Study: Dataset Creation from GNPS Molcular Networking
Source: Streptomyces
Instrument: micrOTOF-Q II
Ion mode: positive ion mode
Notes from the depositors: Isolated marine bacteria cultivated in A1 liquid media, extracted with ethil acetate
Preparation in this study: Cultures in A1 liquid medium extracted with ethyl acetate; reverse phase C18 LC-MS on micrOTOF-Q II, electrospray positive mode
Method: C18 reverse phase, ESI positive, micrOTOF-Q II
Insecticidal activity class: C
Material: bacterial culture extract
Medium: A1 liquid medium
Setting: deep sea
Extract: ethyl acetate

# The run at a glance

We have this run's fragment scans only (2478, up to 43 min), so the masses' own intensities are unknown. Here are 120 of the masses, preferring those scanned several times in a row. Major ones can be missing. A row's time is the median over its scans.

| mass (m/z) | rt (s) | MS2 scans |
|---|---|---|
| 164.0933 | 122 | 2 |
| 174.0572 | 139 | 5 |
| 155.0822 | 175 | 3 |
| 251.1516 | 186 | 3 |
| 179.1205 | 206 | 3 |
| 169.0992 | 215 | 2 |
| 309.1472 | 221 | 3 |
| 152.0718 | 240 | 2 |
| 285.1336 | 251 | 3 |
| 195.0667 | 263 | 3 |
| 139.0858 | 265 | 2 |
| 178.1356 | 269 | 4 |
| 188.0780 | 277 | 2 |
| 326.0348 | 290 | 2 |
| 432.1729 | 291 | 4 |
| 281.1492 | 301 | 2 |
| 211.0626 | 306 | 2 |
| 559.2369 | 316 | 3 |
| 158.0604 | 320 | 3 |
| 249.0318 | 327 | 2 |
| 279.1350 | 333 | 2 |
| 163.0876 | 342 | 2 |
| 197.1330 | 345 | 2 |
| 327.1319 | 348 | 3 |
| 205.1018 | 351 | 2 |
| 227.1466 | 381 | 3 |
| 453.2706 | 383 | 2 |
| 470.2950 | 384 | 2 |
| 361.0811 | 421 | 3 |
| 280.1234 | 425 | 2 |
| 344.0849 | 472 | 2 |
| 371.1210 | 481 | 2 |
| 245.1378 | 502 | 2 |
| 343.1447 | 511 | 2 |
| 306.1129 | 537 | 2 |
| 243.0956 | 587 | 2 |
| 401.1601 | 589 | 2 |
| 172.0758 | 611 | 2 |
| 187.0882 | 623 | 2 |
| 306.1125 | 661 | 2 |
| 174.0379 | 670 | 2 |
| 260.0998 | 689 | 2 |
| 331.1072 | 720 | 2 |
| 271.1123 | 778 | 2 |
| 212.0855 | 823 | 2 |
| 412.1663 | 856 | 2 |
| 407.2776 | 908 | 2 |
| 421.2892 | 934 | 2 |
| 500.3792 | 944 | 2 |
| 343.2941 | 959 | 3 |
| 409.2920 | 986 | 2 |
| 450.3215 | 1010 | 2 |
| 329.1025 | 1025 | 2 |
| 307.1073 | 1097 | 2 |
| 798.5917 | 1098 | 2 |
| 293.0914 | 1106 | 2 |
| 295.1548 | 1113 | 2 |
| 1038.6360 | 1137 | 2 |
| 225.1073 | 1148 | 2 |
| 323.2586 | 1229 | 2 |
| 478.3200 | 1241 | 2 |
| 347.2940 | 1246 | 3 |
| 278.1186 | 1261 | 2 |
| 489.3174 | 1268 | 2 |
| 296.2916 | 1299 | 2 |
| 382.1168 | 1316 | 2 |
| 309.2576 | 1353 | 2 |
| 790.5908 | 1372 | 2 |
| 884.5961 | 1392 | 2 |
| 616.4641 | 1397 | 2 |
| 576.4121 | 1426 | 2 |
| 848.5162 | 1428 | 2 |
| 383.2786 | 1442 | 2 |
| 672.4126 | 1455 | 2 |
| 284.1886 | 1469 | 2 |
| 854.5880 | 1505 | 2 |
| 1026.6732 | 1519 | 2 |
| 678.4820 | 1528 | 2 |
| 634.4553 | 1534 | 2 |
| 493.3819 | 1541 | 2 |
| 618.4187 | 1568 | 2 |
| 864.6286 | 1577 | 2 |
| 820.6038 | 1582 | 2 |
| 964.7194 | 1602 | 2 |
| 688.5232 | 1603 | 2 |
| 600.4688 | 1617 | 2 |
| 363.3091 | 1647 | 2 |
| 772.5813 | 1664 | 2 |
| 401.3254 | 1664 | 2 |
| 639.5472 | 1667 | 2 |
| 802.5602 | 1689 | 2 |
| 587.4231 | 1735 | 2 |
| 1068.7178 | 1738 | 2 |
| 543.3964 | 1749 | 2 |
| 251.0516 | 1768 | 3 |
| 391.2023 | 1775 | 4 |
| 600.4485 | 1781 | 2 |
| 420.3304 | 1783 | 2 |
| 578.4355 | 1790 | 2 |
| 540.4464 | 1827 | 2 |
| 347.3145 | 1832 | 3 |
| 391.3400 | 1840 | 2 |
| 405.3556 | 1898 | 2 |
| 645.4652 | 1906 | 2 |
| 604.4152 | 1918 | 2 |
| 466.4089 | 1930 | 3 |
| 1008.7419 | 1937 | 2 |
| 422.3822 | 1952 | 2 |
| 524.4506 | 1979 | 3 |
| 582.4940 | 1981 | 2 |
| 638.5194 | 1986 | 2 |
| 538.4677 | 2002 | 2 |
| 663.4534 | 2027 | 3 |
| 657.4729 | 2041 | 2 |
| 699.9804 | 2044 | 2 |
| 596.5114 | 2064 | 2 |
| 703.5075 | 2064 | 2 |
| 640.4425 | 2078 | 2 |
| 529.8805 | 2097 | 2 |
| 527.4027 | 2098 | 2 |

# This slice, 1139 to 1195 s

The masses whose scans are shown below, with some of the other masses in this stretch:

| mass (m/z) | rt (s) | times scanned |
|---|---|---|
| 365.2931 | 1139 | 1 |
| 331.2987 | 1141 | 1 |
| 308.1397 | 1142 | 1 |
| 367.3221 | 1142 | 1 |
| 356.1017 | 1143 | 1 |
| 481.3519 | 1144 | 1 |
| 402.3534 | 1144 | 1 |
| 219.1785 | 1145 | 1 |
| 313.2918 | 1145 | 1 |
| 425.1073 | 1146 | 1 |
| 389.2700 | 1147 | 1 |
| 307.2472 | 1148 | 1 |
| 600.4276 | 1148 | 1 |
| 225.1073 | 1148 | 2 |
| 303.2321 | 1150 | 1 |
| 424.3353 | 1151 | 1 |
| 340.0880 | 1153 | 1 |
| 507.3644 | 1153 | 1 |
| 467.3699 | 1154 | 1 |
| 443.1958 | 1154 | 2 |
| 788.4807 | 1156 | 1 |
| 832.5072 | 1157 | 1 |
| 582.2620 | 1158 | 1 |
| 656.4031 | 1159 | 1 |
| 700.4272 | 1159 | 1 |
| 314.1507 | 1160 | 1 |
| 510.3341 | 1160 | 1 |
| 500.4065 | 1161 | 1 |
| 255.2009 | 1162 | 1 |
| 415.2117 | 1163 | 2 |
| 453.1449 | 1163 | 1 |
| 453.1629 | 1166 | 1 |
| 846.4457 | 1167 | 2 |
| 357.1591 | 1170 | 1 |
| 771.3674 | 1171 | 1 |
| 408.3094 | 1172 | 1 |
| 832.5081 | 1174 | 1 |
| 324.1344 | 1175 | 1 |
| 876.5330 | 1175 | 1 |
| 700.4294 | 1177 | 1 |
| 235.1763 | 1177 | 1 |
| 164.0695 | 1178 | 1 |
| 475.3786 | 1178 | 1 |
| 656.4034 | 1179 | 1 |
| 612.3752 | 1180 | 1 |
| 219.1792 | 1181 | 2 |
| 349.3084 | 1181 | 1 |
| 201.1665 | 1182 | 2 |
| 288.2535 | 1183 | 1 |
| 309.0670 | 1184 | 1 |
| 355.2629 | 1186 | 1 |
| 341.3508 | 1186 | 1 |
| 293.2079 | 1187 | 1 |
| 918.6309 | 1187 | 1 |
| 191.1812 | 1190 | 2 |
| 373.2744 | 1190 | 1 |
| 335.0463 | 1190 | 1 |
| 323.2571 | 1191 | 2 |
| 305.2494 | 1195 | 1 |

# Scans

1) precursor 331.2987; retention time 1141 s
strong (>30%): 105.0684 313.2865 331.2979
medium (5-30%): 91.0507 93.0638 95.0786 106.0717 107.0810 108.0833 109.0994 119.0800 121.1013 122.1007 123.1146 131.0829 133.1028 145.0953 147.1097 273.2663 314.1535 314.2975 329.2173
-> The ion is C23H39O+.

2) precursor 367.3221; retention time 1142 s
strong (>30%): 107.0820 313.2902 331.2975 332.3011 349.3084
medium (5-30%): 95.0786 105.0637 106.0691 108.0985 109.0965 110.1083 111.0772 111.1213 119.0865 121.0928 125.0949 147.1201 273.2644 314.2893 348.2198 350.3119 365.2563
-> Best ion formula, uncertain: C23H43O3+.

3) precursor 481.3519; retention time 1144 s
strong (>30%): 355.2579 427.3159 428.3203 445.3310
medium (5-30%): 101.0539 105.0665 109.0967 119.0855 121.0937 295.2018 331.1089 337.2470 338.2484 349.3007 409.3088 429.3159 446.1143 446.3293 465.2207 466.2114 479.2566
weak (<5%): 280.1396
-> Mass differences fit 2 H2O to 445.3310. By mass alone: 119.0855 C9H11+. Formula: undetermined. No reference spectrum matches.

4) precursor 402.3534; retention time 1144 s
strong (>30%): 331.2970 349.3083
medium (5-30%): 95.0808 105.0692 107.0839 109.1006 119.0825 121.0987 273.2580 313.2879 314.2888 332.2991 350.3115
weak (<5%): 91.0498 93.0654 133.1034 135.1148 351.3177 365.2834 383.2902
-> By mass alone: 109.1006 C8H13+, 105.0692 C8H9+. Formula: undetermined. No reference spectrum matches.

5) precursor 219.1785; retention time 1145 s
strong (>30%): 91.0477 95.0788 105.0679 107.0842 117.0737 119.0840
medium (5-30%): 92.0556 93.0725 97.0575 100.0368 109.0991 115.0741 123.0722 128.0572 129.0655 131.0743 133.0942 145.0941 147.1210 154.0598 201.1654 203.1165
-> Formula: undetermined. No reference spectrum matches.

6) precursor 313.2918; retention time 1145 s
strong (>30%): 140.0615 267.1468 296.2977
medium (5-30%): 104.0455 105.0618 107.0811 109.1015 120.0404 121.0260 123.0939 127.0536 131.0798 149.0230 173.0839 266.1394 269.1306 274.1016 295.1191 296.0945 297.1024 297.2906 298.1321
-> By mass alone: 109.1015 C8H13+. Formula: undetermined. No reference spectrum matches.

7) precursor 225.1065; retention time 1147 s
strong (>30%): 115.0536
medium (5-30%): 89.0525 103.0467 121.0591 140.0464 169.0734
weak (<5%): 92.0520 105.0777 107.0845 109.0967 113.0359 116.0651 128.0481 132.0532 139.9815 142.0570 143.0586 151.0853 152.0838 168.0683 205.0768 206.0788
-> Candidate ion formulas, none certain: C11H17N2OS+, score 0.12. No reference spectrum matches.

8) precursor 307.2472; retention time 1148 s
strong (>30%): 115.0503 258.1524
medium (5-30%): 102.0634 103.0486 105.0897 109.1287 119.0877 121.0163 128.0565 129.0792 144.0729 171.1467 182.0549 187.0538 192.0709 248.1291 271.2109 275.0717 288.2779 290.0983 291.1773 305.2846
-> By mass alone: 105.0897 C5H13O2+, 103.0486 C3H7N2O2+. Formula: undetermined. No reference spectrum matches.

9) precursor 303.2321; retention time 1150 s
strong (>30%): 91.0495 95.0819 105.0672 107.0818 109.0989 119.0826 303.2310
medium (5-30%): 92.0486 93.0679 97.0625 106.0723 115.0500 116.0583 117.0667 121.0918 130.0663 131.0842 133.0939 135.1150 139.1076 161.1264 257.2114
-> The ion is C20H31O2+. Some main peaks are unassigned, so the spectrum may be mixed.

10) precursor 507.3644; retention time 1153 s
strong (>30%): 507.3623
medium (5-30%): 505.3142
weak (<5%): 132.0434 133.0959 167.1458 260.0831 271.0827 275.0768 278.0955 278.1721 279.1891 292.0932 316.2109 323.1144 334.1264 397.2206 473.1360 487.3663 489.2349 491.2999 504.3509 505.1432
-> By mass alone: 133.0959 C5H13N2O2+. Formula: undetermined. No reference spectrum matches.

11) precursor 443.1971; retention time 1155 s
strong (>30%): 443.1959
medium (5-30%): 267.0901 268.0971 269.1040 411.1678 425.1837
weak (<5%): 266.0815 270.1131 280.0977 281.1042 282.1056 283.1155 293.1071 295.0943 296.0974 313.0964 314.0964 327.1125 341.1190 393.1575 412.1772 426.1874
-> Mass differences fit H2O to 425.1837, CH4O to 411.1678. Formula: undetermined. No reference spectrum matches.

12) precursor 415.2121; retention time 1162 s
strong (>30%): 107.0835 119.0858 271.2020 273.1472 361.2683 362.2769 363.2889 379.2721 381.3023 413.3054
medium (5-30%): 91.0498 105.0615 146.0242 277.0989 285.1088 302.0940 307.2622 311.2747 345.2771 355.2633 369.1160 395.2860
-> Best ion formula, uncertain: C24H31O6+. Some main peaks are unassigned, so the spectrum may be mixed.

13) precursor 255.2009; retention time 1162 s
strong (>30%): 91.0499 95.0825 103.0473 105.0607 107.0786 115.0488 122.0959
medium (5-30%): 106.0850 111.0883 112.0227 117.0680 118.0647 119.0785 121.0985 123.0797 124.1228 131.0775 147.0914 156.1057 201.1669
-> By mass alone: 106.0850 C4H12NO2+. Formula: undetermined. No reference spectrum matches.

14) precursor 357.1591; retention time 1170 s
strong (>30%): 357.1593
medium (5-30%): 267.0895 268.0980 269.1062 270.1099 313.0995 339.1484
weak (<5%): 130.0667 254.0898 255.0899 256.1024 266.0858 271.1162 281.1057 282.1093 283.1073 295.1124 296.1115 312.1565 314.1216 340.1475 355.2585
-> Likely 4-[4-(acridin-9-ylamino)phenyl]butanoic acid, O=C(O)CCCc1ccc(Nc2c3ccccc3nc3ccccc23)cc1 (C23H20N2O2, [M+H]+). Estimated probability 0.70.
Assigned peaks:
- m/z 255.0899 C18H11N2+
- m/z 267.0895 C19H11N2+ (C4H10O2 lost)
- m/z 268.0980 C19H12N2+•
- m/z 269.1062 C19H13N2+ (C4H8O2 lost)
- m/z 281.1057 C20H13N2+ (C3H8O2 lost)
- m/z 295.1124 C22H15O+ (CH6N2O lost)
- m/z 339.1484 C23H19N2O+ (H2O lost)
- m/z 357.1593 C23H21N2O2+ (precursor)
Possible structures for C23H20N2O2 [M+H]+ (probability):
- 4-[4-(acridin-9-ylamino)phenyl]butanoic acid, O=C(O)CCCc1ccc(Nc2c3ccccc3nc3ccccc23)cc1 0.70
- something else 0.30

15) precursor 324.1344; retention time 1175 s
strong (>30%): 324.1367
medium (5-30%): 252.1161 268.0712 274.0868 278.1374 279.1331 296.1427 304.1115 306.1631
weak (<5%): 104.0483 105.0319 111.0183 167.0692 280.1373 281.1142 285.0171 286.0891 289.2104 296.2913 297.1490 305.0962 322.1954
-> Mass differences fit C4H8 to 268.0712. Formula: undetermined. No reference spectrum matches.

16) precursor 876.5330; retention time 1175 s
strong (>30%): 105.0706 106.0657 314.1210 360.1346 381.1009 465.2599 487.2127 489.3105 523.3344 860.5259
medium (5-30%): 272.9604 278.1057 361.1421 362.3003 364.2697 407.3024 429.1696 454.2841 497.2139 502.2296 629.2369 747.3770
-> By mass alone: 106.0657 C7H8N+. Formula: undetermined. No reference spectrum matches.

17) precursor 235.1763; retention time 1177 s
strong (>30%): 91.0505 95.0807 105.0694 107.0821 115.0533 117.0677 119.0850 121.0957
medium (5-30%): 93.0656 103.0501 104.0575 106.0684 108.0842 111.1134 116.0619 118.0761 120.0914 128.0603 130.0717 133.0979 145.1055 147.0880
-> By mass alone: 121.0957 C4H13N2O2+. Candidate ion formulas, none certain: C9H23N4O3+, score 0.08. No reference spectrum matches.

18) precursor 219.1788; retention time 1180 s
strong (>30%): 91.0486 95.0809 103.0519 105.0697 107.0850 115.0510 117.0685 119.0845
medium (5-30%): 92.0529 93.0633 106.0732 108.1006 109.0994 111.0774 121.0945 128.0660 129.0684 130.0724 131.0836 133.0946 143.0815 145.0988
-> Formula: undetermined. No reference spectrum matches.

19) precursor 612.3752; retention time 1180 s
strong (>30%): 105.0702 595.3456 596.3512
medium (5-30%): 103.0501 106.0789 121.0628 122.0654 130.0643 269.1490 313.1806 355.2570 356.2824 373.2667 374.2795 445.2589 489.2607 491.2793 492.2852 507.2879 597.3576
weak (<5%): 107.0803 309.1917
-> Mass differences fit NH3 to 595.3456. By mass alone: 130.0643 C9H8N+, 105.0702 C8H9+. Formula: undetermined. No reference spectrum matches.

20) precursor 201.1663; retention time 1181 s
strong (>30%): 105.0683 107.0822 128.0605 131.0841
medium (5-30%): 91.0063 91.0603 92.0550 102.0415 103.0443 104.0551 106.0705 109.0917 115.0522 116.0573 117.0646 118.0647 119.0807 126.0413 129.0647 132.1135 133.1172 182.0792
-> Formula: undetermined. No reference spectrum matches.

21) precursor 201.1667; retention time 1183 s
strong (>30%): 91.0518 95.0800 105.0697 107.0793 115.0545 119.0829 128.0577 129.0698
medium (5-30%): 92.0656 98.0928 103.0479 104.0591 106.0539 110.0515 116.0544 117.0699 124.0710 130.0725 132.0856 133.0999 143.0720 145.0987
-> Formula: undetermined. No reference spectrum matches.

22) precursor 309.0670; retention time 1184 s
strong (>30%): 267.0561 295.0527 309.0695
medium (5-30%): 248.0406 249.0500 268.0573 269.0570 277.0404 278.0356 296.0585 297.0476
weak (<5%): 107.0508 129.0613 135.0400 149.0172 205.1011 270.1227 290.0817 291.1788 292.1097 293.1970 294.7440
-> Mass differences fit CH4O to 277.0404, C2H2O to 267.0561. Candidate ion formulas, none certain: C8H13N4O9+, score 0.14. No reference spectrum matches.

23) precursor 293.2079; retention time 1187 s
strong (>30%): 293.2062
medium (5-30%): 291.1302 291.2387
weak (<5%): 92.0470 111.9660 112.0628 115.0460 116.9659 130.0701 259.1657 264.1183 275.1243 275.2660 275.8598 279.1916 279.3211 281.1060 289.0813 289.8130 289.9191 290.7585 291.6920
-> The ion is C16H30NaO3+. Another ion of the same compound would help confirm this.

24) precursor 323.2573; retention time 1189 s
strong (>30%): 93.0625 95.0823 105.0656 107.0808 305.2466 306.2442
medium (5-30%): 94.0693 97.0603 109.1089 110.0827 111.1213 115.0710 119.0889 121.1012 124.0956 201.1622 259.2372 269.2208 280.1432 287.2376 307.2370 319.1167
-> The ion is C20H35O3+. Some main peaks are unassigned, so the spectrum may be mixed.

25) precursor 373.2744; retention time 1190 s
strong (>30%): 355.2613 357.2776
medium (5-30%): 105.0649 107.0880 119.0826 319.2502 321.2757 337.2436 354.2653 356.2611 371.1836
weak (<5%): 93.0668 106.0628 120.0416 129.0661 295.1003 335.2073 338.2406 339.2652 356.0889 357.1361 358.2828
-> C24H37O3+; most likely C24H36O3 as [M+H]+. No structure assigned. Estimated probability 0.76.
Assigned peaks:
- m/z 355.2613 C24H35O2+ (H2O lost)

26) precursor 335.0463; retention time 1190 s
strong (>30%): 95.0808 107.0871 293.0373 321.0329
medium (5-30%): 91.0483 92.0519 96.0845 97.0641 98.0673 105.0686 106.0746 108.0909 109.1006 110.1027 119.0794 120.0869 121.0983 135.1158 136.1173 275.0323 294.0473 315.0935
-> By mass alone: 109.1006 C8H13+. Formula: undetermined. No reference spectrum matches.

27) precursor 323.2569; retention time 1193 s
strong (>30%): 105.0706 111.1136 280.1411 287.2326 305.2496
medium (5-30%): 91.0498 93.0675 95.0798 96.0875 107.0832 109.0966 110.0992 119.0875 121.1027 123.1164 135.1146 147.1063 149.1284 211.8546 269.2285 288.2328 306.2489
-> The ion is C20H35O3+. This scan alone may not settle the call. Some main peaks are unassigned, so the spectrum may be mixed.

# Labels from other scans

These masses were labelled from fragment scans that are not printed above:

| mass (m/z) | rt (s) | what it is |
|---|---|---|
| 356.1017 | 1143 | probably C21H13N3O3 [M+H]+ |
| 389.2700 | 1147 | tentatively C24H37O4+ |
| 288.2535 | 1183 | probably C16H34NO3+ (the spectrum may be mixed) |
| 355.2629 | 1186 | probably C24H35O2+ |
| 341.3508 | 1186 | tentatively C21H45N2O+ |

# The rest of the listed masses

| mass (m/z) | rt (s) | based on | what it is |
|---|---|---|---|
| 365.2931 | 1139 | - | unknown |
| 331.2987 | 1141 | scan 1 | probably C23H39O+ |
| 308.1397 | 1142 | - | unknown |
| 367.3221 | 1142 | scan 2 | tentatively C23H43O3+ |
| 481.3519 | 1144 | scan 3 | unknown |
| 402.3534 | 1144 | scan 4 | unknown |
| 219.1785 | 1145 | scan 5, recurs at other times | unknown (perhaps background, or a peak's tail) |
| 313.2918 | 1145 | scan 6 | unknown |
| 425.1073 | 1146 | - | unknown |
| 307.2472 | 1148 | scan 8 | unknown |
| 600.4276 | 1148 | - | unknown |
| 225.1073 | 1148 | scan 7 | unknown |
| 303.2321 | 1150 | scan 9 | probably C20H31O2+ (the spectrum may be mixed) |
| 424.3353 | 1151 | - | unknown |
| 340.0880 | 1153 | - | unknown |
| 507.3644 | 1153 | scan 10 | unknown |
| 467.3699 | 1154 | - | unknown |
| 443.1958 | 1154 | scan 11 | unknown |
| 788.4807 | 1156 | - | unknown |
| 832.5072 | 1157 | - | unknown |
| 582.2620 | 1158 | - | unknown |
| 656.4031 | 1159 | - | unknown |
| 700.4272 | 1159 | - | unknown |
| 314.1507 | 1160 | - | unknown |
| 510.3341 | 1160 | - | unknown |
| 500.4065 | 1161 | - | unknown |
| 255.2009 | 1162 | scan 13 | unknown |
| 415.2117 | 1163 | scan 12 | tentatively C24H31O6+ (the spectrum may be mixed) |
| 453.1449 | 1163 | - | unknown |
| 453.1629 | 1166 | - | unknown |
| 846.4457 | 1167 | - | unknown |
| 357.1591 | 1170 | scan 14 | likely 4-[4-(acridin-9-ylamino)phenyl]butanoic acid, C23H20N2O2 [M+H]+ |
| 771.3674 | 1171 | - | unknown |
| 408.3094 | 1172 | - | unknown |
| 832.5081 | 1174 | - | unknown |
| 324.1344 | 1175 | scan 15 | unknown |
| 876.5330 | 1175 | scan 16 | unknown |
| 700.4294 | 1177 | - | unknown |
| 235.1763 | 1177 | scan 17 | unknown |
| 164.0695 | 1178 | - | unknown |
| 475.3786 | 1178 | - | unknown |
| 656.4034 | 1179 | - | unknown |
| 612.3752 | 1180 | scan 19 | unknown |
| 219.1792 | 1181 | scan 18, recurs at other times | unknown (perhaps background, or a peak's tail) |
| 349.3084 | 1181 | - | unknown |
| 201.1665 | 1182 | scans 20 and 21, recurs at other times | unknown (perhaps background, or a peak's tail) |
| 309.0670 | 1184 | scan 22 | unknown |
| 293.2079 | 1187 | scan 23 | probably C16H30NaO3+ |
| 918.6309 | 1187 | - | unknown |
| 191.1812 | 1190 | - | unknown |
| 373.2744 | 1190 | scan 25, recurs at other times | probably C24H36O3 [M+H]+ (perhaps background, or a peak's tail) |
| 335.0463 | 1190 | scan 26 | unknown |
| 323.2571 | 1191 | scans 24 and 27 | probably C20H35O3+ (the spectrum may be mixed) |
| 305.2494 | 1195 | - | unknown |